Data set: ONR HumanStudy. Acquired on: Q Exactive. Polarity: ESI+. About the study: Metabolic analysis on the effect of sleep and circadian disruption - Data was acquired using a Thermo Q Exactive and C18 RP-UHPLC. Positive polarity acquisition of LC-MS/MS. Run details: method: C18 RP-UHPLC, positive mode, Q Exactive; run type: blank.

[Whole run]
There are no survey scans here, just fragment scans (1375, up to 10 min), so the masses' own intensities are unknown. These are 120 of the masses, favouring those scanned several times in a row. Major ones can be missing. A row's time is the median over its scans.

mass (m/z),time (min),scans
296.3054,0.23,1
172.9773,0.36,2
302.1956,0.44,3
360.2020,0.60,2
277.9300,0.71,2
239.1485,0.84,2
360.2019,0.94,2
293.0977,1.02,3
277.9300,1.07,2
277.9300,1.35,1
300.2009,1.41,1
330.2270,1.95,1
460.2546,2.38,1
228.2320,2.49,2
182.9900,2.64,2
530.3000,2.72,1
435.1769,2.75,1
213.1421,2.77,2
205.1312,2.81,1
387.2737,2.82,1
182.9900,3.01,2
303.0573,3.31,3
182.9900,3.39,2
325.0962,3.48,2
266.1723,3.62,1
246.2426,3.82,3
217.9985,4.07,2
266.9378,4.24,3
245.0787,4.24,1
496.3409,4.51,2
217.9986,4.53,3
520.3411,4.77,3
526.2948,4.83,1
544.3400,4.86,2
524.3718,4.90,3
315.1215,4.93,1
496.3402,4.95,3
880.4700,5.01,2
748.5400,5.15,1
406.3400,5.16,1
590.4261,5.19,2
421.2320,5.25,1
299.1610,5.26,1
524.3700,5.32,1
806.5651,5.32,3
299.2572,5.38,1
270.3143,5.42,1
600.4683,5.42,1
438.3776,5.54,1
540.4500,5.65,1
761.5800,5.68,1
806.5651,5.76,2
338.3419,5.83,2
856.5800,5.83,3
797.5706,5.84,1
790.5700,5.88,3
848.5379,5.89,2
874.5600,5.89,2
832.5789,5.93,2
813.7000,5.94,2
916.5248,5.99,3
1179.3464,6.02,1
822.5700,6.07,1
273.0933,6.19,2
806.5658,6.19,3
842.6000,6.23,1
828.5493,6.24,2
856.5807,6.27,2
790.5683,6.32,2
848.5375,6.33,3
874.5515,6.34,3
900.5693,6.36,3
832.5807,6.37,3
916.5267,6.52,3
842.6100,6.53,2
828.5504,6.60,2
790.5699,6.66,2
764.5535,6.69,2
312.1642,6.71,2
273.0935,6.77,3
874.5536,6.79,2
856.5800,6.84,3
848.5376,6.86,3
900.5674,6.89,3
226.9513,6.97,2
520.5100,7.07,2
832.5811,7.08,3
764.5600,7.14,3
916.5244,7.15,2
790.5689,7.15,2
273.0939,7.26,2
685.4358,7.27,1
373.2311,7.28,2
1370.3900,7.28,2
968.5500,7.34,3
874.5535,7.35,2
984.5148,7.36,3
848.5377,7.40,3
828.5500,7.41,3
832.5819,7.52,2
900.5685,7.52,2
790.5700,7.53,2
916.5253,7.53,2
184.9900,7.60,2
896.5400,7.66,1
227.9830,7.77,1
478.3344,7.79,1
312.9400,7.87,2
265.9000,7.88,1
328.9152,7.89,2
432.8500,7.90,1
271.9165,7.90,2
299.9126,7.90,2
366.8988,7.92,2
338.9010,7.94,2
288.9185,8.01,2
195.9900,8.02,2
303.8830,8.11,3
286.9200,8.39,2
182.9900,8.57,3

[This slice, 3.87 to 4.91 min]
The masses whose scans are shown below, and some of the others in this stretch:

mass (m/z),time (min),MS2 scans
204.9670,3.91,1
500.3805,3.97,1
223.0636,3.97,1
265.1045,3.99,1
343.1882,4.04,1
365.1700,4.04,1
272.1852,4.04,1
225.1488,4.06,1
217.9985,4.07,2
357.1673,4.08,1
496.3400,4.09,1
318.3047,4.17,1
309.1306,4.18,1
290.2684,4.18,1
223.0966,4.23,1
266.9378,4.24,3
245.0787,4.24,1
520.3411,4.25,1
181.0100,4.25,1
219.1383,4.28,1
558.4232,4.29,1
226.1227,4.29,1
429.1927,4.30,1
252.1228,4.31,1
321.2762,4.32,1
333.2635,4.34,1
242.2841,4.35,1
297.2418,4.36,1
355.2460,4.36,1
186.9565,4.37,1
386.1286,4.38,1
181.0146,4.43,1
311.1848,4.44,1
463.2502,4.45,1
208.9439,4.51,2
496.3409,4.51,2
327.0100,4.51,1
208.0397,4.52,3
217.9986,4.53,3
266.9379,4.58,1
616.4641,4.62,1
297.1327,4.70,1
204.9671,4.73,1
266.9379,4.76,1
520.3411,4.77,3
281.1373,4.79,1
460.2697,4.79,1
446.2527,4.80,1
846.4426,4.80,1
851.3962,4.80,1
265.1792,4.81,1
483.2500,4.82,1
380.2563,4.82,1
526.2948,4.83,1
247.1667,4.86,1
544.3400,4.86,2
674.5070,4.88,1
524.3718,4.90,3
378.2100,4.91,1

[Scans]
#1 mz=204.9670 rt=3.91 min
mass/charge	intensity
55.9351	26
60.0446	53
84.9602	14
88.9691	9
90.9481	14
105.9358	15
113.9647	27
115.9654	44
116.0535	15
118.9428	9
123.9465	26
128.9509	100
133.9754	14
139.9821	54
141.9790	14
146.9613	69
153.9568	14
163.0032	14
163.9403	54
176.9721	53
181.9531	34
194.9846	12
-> Likely inorganic or metal-containing ion. (p = 0.80)

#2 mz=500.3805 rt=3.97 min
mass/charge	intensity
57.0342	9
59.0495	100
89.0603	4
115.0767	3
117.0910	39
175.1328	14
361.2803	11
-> Likely PPG (8), CC(O)COC(C)COC(C)COC(C)COC(C)COC(C)COC(C)COC(C)CO (C24H50O9, [M+NH4]+). (p = 0.72). Class: Organooxygen compounds.
Candidates for C24H50O9 [M+NH4]+, with the chance of each:
PPG (8), CC(O)COC(C)COC(C)COC(C)COC(C)COC(C)COC(C)COC(C)CO (0.72)
CC(O)COC(C)COC(C)COC(C)COCC(C)OCC(C)OCC(C)OCC(C)O (0.06)
none of these (0.22)
Peak assignments:
175.1328 = C9H19O3+
117.0910 = C6H13O2+
59.0495 = C3H7O+
57.0342 = C3H5O+

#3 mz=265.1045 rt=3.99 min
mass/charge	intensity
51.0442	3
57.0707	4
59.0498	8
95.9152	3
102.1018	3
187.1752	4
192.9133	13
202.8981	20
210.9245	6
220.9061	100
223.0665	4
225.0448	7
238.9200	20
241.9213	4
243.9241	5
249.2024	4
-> Likely inorganic or metal-containing ion. (p = 0.80)

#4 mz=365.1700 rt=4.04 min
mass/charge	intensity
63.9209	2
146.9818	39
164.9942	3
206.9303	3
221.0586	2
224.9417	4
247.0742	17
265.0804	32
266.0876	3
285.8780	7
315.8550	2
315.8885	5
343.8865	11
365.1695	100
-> C14H31NaO7P+; most likely C14H31O7P as [M+Na]+. No structure assigned. A better scan would help confirm this. (p = 0.78).
Candidates for C14H31O7P [M+Na]+, with the chance of each:
bis(2-butoxyethyl) 2-hydroxyethyl phosphate, CCCCOCCOP(=O)(OCCO)OCCOCCCC (0.33)
none of these (0.67)
Peak assignments:
365.1695 = C14H31NaO7P+ (precursor)
265.0804 = C8H19NaO6P+
146.9818 = C2H5NaO4P+

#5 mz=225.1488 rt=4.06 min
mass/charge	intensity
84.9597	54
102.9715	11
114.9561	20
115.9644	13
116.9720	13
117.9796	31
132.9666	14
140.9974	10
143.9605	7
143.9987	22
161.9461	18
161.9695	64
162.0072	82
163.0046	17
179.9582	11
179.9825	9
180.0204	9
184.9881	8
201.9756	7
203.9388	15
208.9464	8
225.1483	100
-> Tentative composition C13H21O3+. A better scan would help confirm this. Much of the strong signal is not assigned to this ion.

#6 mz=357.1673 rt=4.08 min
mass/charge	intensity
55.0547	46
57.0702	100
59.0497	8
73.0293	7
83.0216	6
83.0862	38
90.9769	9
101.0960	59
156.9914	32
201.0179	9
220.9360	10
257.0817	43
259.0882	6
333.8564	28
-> C14H30O8P+; most likely C14H29O8P as [M+H]+. No structure assigned. (p = 0.86).
Candidates for C14H29O8P [M+H]+, with the chance of each:
CCCCOCCOP(=O)(OCCOCCCC)OCC(=O)O (in silico) (0.15)
none of these (0.85)
Peak assignments:
101.0960 = C6H13O+
83.0862 = C6H11+
73.0293 = C3H5O2+
59.0497 = C3H7O+
57.0702 = C4H9+
55.0547 = C4H7+

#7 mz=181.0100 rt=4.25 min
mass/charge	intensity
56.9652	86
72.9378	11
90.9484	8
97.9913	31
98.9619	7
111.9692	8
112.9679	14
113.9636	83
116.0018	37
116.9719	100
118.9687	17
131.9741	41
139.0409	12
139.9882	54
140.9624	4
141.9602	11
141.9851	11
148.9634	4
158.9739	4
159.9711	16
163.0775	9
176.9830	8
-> Likely inorganic or metal-containing ion. (p = 0.80)

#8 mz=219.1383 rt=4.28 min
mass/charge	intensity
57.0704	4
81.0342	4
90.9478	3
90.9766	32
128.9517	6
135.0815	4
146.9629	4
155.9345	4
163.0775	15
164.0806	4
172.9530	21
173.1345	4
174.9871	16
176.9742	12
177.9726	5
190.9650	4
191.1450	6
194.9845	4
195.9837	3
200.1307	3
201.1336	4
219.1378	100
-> Tentative composition C14H19O2+. The call may need more than this one scan.

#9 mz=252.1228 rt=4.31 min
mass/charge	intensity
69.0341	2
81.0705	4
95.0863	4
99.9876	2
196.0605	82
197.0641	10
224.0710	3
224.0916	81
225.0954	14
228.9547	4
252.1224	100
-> Likely CCOC(=O)c1cc(C(=O)OCC)c(C)nc1C (C13H17NO4, [M+H]+). (p = 0.71). Class: Pyridines and derivatives.
Candidates for C13H17NO4 [M+H]+, with the chance of each:
CCOC(=O)c1cc(C(=O)OCC)c(C)nc1C (0.71)
diethyl 2-ethylpyridine-3,5-dicarboxylate, CCOC(=O)c1cnc(CC)c(C(=O)OCC)c1 (0.08)
none of these (0.21)
Peak assignments:
252.1224 = C13H18NO4+ (precursor)
224.0916 = C11H14NO4+ loss of C2H4
196.0605 = C9H10NO4+ loss of C4H8
95.0863 = C7H11+
81.0705 = C6H9+

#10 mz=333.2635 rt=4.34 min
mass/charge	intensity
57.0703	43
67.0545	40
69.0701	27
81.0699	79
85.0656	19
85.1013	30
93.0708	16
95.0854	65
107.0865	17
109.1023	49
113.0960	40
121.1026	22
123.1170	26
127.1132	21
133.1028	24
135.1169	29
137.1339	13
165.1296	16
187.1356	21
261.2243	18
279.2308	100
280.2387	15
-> C18H37O5+; most likely C18H36O5 as [M+H]+. No structure assigned. (p = 0.97).
Candidates for C18H36O5 [M+H]+, with the chance of each:
9,11,12-trihydroxyoctadecanoic acid, CCCCCCC(O)C(O)CC(O)CCCCCCCC(=O)O (0.09)
10,11,12-trihydroxyoctadecanoic acid, CCCCCCC(O)C(O)C(O)CCCCCCCCC(=O)O (0.06)
9,10,12-trihydroxyoctadecanoic acid, CCCCCCC(O)CC(O)C(O)CCCCCCCC(=O)O (0.05)
none of these (0.80)
Peak assignments:
279.2308 = C18H31O2+ loss of 3 H2O
137.1339 = C10H17+
135.1169 = C10H15+
127.1132 = C8H15O+
123.1170 = C9H15+
121.1026 = C9H13+
113.0960 = C7H13O+
109.1023 = C8H13+
107.0865 = C8H11+
95.0854 = C7H11+
93.0708 = C7H9+
85.1013 = C6H13+
85.0656 = C5H9O+
81.0699 = C6H9+
69.0701 = C5H9+
67.0545 = C5H7+
57.0703 = C4H9+

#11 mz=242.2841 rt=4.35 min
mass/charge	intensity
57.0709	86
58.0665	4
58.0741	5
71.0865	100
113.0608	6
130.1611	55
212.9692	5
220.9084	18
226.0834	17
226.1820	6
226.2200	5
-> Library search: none. No formula scored well.

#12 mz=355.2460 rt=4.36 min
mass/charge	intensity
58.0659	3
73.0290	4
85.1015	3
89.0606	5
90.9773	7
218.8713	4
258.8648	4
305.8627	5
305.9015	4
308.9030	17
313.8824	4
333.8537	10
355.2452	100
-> Elutes with scan 10, and the two masses fit one molecule, C18H36O5, as [M+H]+ there and [M+Na]+ here. Going by this scan only: Tentative composition C20H35O5+. A better scan would help confirm this.

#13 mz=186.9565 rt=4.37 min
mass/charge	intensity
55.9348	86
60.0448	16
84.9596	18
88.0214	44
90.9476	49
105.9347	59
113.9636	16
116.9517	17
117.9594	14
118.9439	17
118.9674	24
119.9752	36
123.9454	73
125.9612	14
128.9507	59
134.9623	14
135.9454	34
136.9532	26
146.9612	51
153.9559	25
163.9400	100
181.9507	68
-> Likely inorganic or metal-containing ion. (p = 0.80)

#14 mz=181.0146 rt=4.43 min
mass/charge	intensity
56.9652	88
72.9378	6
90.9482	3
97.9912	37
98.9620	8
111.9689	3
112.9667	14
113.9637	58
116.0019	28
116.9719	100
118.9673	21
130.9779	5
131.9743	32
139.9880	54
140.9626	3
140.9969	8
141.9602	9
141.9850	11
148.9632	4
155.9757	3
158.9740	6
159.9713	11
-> Likely inorganic or metal-containing ion. (p = 0.80)

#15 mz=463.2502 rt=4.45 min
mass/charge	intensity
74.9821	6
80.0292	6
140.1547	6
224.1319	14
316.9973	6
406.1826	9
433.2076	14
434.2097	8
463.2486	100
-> Ion formula C30H31N4O+; adduct and structure open. A better scan would help confirm this. (p = 0.92)

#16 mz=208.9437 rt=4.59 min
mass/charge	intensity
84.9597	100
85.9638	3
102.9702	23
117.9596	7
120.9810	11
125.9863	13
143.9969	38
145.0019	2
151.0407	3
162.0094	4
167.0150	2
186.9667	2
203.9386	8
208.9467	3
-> Likely inorganic or metal-containing ion. (p = 0.80)

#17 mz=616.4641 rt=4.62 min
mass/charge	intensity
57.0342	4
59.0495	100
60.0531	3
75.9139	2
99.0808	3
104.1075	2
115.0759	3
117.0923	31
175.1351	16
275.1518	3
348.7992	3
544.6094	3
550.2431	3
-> Likely PPG (10), CC(O)COC(C)COC(C)COC(C)COC(C)COC(C)COC(C)COC(C)COC(C)COC(C)CO (C30H62O11, [M+NH4]+). (p = 0.81). Class: Organooxygen compounds.
Candidates for C30H62O11 [M+NH4]+, with the chance of each:
PPG (10), CC(O)COC(C)COC(C)COC(C)COC(C)COC(C)COC(C)COC(C)COC(C)COC(C)CO (0.81)
CC(O)COC(C)COC(C)COC(C)COC(C)COCC(C)OCC(C)OCC(C)OCC(C)OCC(C)O (0.06)
none of these (0.13)
Peak assignments:
117.0923 = C6H13O2+
59.0495 = C3H7O+

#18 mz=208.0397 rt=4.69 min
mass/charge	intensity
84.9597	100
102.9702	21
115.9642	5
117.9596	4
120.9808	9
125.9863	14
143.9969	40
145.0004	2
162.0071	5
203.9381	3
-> Reads as calcium adduct ion (CaC7H10N3O2+). (p = 0.80)

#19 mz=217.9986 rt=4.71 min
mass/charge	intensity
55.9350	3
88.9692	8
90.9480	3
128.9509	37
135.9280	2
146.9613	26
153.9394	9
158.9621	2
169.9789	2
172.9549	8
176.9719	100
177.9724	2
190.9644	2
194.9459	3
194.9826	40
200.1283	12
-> Likely inorganic or metal-containing ion. (p = 0.80)

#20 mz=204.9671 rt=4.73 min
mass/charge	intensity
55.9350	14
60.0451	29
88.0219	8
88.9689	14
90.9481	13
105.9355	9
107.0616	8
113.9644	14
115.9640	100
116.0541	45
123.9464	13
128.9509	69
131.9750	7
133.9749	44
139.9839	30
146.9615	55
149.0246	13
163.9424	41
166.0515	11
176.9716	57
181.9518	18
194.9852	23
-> Likely inorganic or metal-containing ion. A better scan would help confirm this. (p = 0.78)

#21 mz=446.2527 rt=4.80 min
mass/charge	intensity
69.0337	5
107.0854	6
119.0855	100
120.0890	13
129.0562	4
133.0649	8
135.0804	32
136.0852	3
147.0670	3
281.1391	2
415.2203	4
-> C25H36NO6+; most likely C25H32O6 as [M+NH4]+. No structure assigned. (p = 0.88).
Candidates for C25H32O6 [M+NH4]+, with the chance of each:
Cc1ccc(C2OC(C(O)CO)C3OC(c4ccc(C)c(C)c4)OC(C)C3O2)cc1C (0.13)
Cc1ccc(C2OC3COC(c4ccc(C(C)C)cc4)OC3C(C(O)CO)O2)cc1C (0.09)
Cc1ccc(C2OCC3OC(c4ccc(C(C)C)cc4)OC(C(O)CO)C3O2)cc1C (0.05)
none of these (0.73)
Peak assignments:
135.0804 = C9H11O+
133.0649 = C9H9O+
129.0562 = C6H9O3+
119.0855 = C9H11+
107.0854 = C8H11+
69.0337 = C4H5O+

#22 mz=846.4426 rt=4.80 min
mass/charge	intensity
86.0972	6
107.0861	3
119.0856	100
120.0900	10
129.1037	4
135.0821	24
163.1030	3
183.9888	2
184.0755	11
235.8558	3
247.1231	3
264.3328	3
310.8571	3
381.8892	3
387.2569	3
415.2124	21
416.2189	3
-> Tentative composition C48H64NO12+. This ion alone may not settle the call. (p = 0.70).
Peak assignments:
415.2124 = C24H31O6+
184.0755 = C12H10NO+
119.0856 = C9H11+
86.0972 = C5H12N+

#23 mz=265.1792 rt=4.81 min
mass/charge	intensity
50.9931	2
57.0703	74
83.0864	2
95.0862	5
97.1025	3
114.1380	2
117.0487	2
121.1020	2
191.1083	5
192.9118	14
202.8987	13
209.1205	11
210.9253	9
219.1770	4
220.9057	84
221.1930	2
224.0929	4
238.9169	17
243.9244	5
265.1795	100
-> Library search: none. No formula scored well.

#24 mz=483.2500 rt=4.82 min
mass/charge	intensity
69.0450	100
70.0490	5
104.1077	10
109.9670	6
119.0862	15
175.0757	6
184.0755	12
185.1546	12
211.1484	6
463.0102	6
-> Tentative composition C23H41NaO7P+. This ion alone may not settle the call.

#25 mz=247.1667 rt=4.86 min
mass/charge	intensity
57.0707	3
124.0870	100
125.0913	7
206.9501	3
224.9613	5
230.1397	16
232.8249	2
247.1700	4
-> Tentative composition C12H19N6+. A better scan would help confirm this. (p = 0.78).
Peak assignments:
230.1397 = C12H16N5+ loss of NH3
124.0870 = C6H10N3+

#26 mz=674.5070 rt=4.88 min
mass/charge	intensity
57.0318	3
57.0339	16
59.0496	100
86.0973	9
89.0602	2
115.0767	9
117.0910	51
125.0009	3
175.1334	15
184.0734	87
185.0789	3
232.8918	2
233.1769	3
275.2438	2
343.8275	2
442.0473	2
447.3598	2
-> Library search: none. No formula scored well.

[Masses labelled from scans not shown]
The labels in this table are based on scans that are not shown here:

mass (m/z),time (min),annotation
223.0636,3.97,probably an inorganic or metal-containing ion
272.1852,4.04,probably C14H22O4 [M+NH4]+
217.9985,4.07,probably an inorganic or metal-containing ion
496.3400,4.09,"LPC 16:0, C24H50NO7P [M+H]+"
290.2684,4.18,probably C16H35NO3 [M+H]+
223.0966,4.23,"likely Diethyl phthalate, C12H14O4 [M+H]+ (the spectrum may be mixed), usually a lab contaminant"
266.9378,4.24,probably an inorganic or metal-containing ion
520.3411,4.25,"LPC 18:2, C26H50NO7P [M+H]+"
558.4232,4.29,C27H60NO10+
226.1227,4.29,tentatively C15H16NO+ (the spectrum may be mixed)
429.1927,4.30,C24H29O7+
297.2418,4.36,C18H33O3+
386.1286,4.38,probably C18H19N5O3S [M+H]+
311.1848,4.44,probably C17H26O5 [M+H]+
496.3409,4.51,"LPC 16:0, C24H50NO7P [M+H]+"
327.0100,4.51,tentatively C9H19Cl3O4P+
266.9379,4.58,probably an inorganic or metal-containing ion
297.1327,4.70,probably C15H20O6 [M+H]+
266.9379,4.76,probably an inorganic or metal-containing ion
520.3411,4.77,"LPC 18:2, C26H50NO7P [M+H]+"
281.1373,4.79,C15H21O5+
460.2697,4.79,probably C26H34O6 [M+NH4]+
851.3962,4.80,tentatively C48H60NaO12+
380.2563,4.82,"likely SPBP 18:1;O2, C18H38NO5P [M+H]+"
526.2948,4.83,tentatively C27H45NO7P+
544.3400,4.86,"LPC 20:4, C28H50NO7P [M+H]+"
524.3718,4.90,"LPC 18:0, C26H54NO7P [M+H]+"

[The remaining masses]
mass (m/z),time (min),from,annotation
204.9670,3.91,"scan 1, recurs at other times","probably an inorganic or metal-containing ion (perhaps background, or a peak's tail)"
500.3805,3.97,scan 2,"likely PPG (8), C24H50O9 [M+NH4]+, usually a lab contaminant"
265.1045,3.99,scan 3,probably an inorganic or metal-containing ion
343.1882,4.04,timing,probably [M+H]+ of the molecule that gives 365.1700 (C14H31O7P)
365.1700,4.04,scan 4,probably C14H31O7P [M+Na]+
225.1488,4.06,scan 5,tentatively C13H21O3+ (the spectrum may be mixed)
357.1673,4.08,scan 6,probably C14H29O8P [M+H]+
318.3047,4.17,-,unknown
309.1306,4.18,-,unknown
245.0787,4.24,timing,"probably [M+Na]+ of the molecule that gives 223.0966 (likely Diethyl phthalate), usually a lab contaminant"
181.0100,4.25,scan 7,probably an inorganic or metal-containing ion
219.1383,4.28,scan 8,tentatively C14H19O2+
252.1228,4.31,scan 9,"likely CCOC(=O)c1cc(C(=O)OCC)c(C)nc1C, C13H17NO4 [M+H]+"
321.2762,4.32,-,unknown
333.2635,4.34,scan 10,probably C18H36O5 [M+H]+
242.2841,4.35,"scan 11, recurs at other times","unknown (perhaps background, or a peak's tail)"
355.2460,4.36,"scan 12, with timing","tentatively C20H35O5+, though it may just be [M+Na]+ of the molecule that gives 333.2635 (C18H36O5)"
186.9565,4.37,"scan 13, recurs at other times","probably an inorganic or metal-containing ion (perhaps background, or a peak's tail)"
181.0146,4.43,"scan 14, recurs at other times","probably an inorganic or metal-containing ion (perhaps background, or a peak's tail)"
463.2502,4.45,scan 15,probably C30H31N4O+
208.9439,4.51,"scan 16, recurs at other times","probably an inorganic or metal-containing ion (perhaps background, or a peak's tail)"
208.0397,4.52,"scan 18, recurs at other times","probably a calcium adduct ion (perhaps background, or a peak's tail)"
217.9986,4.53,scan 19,probably an inorganic or metal-containing ion
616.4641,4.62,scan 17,"likely PPG (10), C30H62O11 [M+NH4]+, usually a lab contaminant"
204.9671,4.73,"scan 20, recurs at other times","probably an inorganic or metal-containing ion (perhaps background, or a peak's tail)"
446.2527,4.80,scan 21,probably C25H32O6 [M+NH4]+
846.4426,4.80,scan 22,tentatively C48H64NO12+
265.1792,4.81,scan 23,unknown
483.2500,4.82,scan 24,tentatively C23H41NaO7P+
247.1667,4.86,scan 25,tentatively C12H19N6+
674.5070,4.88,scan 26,unknown
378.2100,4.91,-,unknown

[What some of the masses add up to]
- At 4.04 min, 2 masses probably come from one molecule, C14H31O7P: 365.1700 [M+Na]+ and 343.1882 [M+H]+.
- At 4.23 min, 2 masses probably come from one molecule, likely Diethyl phthalate (C12H14O4), usually a lab contaminant: 223.0966 [M+H]+ and 245.0787 [M+Na]+.